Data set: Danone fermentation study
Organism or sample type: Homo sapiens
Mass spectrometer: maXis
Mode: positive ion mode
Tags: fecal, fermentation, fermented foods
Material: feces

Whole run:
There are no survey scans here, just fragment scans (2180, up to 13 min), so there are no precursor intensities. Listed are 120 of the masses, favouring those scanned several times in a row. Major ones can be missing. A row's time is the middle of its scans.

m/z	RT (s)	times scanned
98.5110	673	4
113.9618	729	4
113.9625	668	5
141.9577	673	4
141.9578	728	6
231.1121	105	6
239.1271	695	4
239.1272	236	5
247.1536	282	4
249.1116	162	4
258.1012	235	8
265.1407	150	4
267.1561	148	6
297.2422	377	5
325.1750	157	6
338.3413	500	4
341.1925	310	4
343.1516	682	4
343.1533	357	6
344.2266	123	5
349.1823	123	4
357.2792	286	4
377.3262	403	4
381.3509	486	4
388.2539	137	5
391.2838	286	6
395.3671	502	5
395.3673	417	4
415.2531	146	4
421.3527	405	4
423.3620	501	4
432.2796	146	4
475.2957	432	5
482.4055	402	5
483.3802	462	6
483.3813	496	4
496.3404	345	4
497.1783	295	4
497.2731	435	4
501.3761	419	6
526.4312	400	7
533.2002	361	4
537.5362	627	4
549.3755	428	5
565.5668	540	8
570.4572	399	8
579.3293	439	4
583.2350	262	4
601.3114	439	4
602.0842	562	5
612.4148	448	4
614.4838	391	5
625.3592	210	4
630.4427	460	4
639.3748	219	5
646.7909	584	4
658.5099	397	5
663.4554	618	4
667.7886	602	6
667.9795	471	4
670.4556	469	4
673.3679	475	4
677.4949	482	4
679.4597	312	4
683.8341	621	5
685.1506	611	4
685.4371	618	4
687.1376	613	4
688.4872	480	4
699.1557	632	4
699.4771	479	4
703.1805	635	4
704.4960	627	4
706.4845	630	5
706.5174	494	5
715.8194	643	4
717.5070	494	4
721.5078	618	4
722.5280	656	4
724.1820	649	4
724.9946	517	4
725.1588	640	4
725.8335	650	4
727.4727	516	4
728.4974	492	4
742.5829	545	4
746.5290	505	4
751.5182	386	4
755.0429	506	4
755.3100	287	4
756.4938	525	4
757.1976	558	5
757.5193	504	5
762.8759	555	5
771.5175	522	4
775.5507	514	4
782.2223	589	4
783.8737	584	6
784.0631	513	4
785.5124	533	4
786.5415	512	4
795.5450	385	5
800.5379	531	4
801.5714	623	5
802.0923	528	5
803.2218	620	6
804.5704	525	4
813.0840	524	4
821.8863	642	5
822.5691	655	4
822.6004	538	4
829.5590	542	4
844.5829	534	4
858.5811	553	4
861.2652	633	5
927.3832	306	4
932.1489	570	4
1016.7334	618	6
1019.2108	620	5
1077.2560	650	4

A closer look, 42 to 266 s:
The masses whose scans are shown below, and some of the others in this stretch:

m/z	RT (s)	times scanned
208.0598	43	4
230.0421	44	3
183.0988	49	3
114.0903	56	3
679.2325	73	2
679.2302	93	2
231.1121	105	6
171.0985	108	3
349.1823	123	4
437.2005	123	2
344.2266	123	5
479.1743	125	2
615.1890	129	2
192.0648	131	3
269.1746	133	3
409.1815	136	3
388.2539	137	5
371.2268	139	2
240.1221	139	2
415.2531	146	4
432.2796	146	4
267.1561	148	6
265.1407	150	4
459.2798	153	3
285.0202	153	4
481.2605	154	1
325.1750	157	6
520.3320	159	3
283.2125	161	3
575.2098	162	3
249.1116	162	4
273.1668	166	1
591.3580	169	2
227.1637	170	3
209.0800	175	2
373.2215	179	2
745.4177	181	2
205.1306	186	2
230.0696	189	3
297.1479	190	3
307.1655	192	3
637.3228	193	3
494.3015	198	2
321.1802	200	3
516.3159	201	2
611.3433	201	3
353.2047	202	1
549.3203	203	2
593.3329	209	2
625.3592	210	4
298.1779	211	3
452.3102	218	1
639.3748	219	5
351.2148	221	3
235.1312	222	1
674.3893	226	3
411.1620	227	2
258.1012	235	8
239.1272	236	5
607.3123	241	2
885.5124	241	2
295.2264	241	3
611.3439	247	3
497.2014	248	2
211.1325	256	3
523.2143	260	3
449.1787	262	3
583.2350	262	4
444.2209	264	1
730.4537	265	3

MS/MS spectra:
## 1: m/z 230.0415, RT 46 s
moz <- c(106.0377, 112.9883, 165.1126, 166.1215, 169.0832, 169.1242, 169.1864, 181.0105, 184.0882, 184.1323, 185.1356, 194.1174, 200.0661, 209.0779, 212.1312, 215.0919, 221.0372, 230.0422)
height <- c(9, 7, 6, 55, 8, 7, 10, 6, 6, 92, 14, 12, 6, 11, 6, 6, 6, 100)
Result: Tentative composition C10H9NNaO4+. Another ion of the same compound would help confirm this.

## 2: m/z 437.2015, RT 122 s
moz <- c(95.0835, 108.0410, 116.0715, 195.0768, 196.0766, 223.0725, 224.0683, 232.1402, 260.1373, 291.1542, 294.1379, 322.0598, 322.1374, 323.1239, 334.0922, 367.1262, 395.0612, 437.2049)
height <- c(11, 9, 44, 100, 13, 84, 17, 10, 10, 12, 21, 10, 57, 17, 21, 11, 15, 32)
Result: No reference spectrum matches. No confident formula.

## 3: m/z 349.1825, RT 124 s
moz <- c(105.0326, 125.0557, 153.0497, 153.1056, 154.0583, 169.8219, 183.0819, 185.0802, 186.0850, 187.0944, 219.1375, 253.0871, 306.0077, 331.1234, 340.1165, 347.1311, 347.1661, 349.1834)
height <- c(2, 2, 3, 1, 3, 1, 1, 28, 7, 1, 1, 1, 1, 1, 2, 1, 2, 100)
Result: Tentatively heptaethylene glycol, OCCOCCOCCOCCOCCOCCOCCO (C14H30O8, [M+Na]+). Another ion of the same compound would help confirm this. Confidence 0.53.
Peak assignments:
  m/z 349.1834 C14H30NaO8+ (precursor)
  m/z 187.0944 C7H16NaO4+
  m/z 185.0802 C9H13O4+
  m/z 105.0326 C7H5O+

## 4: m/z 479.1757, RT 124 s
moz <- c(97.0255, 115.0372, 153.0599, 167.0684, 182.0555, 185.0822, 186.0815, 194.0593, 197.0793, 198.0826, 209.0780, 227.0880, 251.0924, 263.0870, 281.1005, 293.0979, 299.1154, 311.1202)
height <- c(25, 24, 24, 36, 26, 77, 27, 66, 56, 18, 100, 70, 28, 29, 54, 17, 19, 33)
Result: Ion formula C20H31O13+; adduct and structure open. This scan alone may not settle the call. Some main peaks are unassigned, so the spectrum may be mixed.

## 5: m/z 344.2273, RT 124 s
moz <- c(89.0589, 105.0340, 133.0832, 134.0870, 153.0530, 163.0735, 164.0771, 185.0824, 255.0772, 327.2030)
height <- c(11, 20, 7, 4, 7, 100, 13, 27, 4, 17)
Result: Elutes with scan 3, and together they fit one molecule, C14H30O8, as [M+Na]+ there and [M+NH4]+ here. The ion is then C14H34NO8+.

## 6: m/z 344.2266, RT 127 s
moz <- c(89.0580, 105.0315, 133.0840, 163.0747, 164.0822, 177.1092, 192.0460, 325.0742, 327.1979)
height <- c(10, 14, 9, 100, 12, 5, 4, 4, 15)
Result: Elutes with scan 3, and together they fit one molecule, C14H30O8, as [M+Na]+ there and [M+NH4]+ here. Tentatively heptaethylene glycol, OCCOCCOCCOCCOCCOCCOCCO (C14H30O8, [M+NH4]+). This scan alone may not settle the call. Confidence 0.52.
Possible structures for C14H30O8 [M+NH4]+ (probability):
  heptaethylene glycol, OCCOCCOCCOCCOCCOCCOCCO: 0.52
  something else: 0.48
Peak assignments:
  m/z 164.0822 C10H12O2+•
  m/z 163.0747 C10H11O2+

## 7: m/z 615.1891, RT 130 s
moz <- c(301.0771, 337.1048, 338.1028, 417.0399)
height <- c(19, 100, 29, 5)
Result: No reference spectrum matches. No confident formula.

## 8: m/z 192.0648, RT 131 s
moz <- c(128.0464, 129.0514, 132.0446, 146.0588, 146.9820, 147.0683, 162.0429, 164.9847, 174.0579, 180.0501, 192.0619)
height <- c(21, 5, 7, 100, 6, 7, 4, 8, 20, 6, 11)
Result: Ion formula C10H10NO3+; adduct and structure open. This scan alone may not settle the call.

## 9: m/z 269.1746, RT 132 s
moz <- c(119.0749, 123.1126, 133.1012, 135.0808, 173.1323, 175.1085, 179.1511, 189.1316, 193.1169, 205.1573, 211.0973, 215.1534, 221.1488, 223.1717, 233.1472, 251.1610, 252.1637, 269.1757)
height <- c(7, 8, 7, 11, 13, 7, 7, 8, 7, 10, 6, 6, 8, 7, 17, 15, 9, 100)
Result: Ion formula C15H25O4+; adduct and structure open.

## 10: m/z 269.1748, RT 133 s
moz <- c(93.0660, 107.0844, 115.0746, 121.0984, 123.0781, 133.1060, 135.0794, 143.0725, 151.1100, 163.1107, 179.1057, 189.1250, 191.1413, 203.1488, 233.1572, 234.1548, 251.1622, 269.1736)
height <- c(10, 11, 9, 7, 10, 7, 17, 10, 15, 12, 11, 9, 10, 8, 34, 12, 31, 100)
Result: Tentative composition C15H25O4+.

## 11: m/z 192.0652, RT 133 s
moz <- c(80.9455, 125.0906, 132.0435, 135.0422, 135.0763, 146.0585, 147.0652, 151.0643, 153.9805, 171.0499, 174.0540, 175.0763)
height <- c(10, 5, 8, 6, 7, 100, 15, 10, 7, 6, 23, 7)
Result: Ion formula C10H10NO3+; adduct and structure open. This scan alone may not settle the call.

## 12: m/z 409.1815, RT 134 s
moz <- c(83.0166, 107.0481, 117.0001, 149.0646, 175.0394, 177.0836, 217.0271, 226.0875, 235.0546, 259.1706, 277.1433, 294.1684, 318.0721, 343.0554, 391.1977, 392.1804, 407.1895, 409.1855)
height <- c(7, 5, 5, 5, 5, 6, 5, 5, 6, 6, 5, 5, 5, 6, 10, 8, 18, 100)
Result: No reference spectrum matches. No confident formula.

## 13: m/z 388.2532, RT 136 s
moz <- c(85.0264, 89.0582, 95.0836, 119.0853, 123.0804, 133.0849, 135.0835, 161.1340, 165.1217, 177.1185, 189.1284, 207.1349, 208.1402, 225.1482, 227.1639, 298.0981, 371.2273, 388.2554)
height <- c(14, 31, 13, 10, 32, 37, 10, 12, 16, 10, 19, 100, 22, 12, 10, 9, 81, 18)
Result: Tentative composition C16H38NO9+. This scan alone may not settle the call.

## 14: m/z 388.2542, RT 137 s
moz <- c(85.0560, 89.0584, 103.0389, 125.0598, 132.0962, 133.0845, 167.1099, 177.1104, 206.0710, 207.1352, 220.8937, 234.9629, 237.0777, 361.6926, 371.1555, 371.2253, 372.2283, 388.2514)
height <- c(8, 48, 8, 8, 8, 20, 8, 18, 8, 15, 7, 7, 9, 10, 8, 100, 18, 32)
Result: Tentative composition C16H38NO9+. This scan alone may not settle the call.

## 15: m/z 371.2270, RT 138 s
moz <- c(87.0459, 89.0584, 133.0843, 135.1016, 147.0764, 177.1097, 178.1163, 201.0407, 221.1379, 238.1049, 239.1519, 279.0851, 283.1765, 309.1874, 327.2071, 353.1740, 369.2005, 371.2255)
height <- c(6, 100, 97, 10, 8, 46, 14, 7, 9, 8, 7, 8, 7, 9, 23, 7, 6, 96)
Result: Ion formula C16H35O9+; adduct and structure open. This scan alone may not settle the call.

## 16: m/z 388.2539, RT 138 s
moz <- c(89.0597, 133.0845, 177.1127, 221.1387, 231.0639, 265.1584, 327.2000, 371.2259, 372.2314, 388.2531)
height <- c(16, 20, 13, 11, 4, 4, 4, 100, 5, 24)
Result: [M+NH4]+ of C16H34O9, probably Octaethylene glycol, OCCOCCOCCOCCOCCOCCOCCOCCO. This scan alone may not settle the call. Confidence 0.78.
Possible structures for C16H34O9 [M+NH4]+ (probability):
  Octaethylene glycol, OCCOCCOCCOCCOCCOCCOCCOCCO: 0.78
  something else: 0.22
Peak assignments:
  m/z 388.2531 C16H38NO9+ (precursor)
  m/z 371.2259 C16H35O9+ (NH3 lost)
  m/z 327.2000 C14H31O8+ (C2H7NO lost)
  m/z 177.1127 C8H17O4+
  m/z 89.0597 C4H9O2+

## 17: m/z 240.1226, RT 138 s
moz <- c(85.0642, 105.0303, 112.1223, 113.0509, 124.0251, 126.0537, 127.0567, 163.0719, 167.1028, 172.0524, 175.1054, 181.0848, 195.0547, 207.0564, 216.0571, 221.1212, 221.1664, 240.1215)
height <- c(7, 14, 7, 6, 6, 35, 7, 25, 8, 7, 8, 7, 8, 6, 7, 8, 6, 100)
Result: Tentative composition C12H18NO4+. This scan alone may not settle the call.

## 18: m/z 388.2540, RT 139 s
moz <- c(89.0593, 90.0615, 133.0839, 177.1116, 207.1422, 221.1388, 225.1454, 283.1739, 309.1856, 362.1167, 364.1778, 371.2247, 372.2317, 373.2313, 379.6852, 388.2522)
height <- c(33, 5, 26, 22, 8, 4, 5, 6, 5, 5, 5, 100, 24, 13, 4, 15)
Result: Tentative composition C16H38NO9+. This scan alone may not settle the call.

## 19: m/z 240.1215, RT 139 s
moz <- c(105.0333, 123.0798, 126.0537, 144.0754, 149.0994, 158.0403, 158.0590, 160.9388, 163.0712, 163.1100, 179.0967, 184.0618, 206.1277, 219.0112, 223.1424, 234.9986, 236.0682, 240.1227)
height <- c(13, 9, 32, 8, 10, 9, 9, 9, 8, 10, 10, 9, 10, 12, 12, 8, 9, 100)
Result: Tentative composition C12H18NO4+. This scan alone may not settle the call.

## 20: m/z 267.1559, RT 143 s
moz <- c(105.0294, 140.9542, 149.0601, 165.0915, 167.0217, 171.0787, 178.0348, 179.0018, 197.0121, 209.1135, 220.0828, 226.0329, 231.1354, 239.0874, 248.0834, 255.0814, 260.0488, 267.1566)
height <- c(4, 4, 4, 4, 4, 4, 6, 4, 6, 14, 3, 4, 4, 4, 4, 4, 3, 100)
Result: Tentative composition C13H24NaO4+. This scan alone may not settle the call.

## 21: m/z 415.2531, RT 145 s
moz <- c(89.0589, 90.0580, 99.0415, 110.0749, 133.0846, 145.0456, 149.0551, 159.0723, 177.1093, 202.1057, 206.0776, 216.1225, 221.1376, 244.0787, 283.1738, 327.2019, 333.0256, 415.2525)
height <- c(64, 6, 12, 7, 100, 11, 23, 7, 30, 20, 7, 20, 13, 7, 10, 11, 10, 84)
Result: Ion formula C18H39O10+; adduct and structure open.

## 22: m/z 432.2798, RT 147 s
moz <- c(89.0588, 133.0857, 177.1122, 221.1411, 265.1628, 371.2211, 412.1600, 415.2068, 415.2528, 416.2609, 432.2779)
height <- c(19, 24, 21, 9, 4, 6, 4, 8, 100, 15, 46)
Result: [M+NH4]+ of C18H38O10, probably Nonaethylene glycol, OCCOCCOCCOCCOCCOCCOCCOCCOCCO. Confidence 0.83. Class: Organooxygen compounds.
Possible structures for C18H38O10 [M+NH4]+ (probability):
  Nonaethylene glycol, OCCOCCOCCOCCOCCOCCOCCOCCOCCO: 0.83
  something else: 0.17
Peak assignments:
  m/z 432.2779 C18H42NO10+ (precursor)
  m/z 415.2528 C18H39O10+ (NH3 lost)
  m/z 177.1122 C8H17O4+
  m/z 133.0857 C6H13O3+
  m/z 89.0588 C4H9O2+

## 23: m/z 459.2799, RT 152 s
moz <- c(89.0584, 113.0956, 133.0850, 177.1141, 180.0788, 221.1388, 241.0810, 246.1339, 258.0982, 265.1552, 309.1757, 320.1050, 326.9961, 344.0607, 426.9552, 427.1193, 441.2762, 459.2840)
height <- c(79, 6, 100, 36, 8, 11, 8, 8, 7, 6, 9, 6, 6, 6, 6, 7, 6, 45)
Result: [M+H]+ of C20H42O11, probably decaethylene glycol, OCCOCCOCCOCCOCCOCCOCCOCCOCCOCCO.

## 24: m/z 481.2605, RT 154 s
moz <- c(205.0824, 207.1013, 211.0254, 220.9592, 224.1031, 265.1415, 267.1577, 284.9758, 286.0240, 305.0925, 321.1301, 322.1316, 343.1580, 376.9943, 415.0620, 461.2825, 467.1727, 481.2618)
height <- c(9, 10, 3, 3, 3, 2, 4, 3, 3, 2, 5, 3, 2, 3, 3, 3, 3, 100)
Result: Elutes with scan 23, and the two masses fit one molecule, C20H42O11, as [M+H]+ there and [M+Na]+ here. That would make the ion C20H42NaO11+.

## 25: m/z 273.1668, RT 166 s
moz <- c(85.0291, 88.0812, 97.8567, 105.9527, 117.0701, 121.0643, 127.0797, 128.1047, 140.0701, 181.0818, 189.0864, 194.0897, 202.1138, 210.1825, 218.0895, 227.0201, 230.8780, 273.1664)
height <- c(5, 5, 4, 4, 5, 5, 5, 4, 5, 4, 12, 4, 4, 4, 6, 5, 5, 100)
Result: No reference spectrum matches. No confident formula. Low-mass fragments fit 117.0701 C9H9+.

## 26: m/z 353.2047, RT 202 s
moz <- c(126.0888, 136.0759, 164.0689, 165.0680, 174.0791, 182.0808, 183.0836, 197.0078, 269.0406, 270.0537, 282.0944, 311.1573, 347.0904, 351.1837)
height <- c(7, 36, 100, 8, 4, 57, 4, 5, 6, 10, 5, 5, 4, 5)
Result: Tentative composition C18H29N2O5+. This scan alone may not settle the call.

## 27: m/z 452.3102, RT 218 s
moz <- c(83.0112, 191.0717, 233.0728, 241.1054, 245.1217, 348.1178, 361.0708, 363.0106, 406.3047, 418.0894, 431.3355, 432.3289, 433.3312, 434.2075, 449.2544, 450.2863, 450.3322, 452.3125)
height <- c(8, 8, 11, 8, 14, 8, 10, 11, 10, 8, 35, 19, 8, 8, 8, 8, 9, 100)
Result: Ion formula C24H42N3O5+; adduct and structure open. This scan alone may not settle the call.

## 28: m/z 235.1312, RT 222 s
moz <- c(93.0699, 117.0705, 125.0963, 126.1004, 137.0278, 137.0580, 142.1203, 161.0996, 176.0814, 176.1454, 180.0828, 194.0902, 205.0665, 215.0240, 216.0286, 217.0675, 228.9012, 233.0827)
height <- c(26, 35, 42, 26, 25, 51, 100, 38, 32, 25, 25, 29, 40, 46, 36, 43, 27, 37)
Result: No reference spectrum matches. No confident formula. Low-mass fragments fit 125.0963 C8H13O+, 93.0699 C7H9+.

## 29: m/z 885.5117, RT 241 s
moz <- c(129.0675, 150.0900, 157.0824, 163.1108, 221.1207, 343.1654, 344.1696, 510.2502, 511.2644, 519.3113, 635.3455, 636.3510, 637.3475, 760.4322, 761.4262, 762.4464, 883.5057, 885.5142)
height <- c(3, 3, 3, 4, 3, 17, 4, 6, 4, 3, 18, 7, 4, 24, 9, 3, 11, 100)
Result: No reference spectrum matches. No confident formula.

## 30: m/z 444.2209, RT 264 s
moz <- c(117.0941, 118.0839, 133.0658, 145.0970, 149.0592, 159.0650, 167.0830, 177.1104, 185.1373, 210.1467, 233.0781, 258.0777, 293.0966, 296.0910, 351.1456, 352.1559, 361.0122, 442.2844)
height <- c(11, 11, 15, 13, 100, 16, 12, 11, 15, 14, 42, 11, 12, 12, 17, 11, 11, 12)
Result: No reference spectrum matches. No confident formula. Low-mass fragments fit 145.0970 C6H13N2O2+.

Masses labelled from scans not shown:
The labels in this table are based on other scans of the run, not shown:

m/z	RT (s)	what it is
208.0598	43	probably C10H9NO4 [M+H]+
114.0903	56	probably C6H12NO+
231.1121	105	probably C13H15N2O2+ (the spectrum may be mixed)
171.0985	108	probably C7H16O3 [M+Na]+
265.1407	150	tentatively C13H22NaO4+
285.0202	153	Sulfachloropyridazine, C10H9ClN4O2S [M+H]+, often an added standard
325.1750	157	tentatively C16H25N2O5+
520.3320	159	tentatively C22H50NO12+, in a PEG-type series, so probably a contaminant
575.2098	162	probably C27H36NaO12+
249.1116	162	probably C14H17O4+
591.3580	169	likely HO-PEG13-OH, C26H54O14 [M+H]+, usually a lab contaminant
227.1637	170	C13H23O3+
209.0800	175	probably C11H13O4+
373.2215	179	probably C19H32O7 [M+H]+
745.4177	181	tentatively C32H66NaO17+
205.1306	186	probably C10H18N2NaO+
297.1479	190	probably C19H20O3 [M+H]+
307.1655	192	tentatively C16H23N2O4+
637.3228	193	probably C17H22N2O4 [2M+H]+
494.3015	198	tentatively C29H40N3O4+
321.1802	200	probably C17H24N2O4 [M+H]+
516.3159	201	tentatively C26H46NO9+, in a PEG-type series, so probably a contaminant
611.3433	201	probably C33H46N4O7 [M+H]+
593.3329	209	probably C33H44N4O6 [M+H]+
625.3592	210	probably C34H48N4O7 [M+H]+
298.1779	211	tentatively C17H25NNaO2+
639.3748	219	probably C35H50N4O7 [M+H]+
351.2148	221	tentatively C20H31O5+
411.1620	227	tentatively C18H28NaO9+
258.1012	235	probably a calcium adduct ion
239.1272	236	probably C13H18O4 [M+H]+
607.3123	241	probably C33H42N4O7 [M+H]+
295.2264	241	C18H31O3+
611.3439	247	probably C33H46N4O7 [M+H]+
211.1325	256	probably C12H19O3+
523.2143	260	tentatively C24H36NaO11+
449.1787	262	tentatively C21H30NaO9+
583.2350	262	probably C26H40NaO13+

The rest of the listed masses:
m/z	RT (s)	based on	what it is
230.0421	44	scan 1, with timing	probably [M+Na]+ of the molecule that gives 208.0598 (C10H9NO4)
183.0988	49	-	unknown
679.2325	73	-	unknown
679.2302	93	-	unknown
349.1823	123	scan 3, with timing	probably [M+Na]+ of the molecule that gives 344.2266 (tentatively heptaethylene glycol), usually a lab contaminant
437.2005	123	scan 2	unknown
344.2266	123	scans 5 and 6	tentatively heptaethylene glycol, C14H30O8 [M+NH4]+, usually a lab contaminant
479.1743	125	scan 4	probably C20H31O13+ (the spectrum may be mixed)
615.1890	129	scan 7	unknown
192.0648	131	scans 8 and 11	probably C10H10NO3+
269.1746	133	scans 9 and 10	probably C15H25O4+
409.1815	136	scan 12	unknown
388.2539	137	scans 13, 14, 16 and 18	likely Octaethylene glycol, C16H34O9 [M+NH4]+, usually a lab contaminant
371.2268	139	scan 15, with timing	probably [M+H]+ of the molecule that gives 388.2539 (likely Octaethylene glycol), usually a lab contaminant
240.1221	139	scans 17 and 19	tentatively C12H18NO4+
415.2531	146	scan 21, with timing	probably [M+H]+ of the molecule that gives 432.2796 (likely Nonaethylene glycol), usually a lab contaminant
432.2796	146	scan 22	likely Nonaethylene glycol, C18H38O10 [M+NH4]+, usually a lab contaminant
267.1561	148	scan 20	tentatively C13H24NaO4+
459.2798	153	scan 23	likely decaethylene glycol, C20H42O11 [M+H]+, usually a lab contaminant
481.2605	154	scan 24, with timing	probably [M+Na]+ of the molecule that gives 459.2798 (likely decaethylene glycol), usually a lab contaminant
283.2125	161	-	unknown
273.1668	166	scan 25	unknown
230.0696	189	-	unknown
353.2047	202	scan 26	tentatively C18H29N2O5+
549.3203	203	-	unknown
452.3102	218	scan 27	probably C24H42N3O5+
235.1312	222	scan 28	unknown
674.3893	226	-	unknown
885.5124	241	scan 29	unknown
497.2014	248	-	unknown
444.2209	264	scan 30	unknown
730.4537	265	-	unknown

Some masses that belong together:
- At 43 s, 2 masses probably come from one molecule, C10H9NO4: 208.0598 [M+H]+ and 230.0421 [M+Na]+.
- At 123 s, 2 masses probably come from one molecule, tentatively heptaethylene glycol (C14H30O8), usually a lab contaminant: 344.2266 [M+NH4]+ and 349.1823 [M+Na]+.
- At 137 s, 2 masses probably come from one molecule, likely Octaethylene glycol (C16H34O9), usually a lab contaminant: 388.2539 [M+NH4]+ and 371.2268 [M+H]+.
- At 146 s, 2 masses probably come from one molecule, likely Nonaethylene glycol (C18H38O10), usually a lab contaminant: 432.2796 [M+NH4]+ and 415.2531 [M+H]+.
- At 153 s, 2 masses probably come from one molecule, likely decaethylene glycol (C20H42O11), usually a lab contaminant: 459.2798 [M+H]+ and 481.2605 [M+Na]+.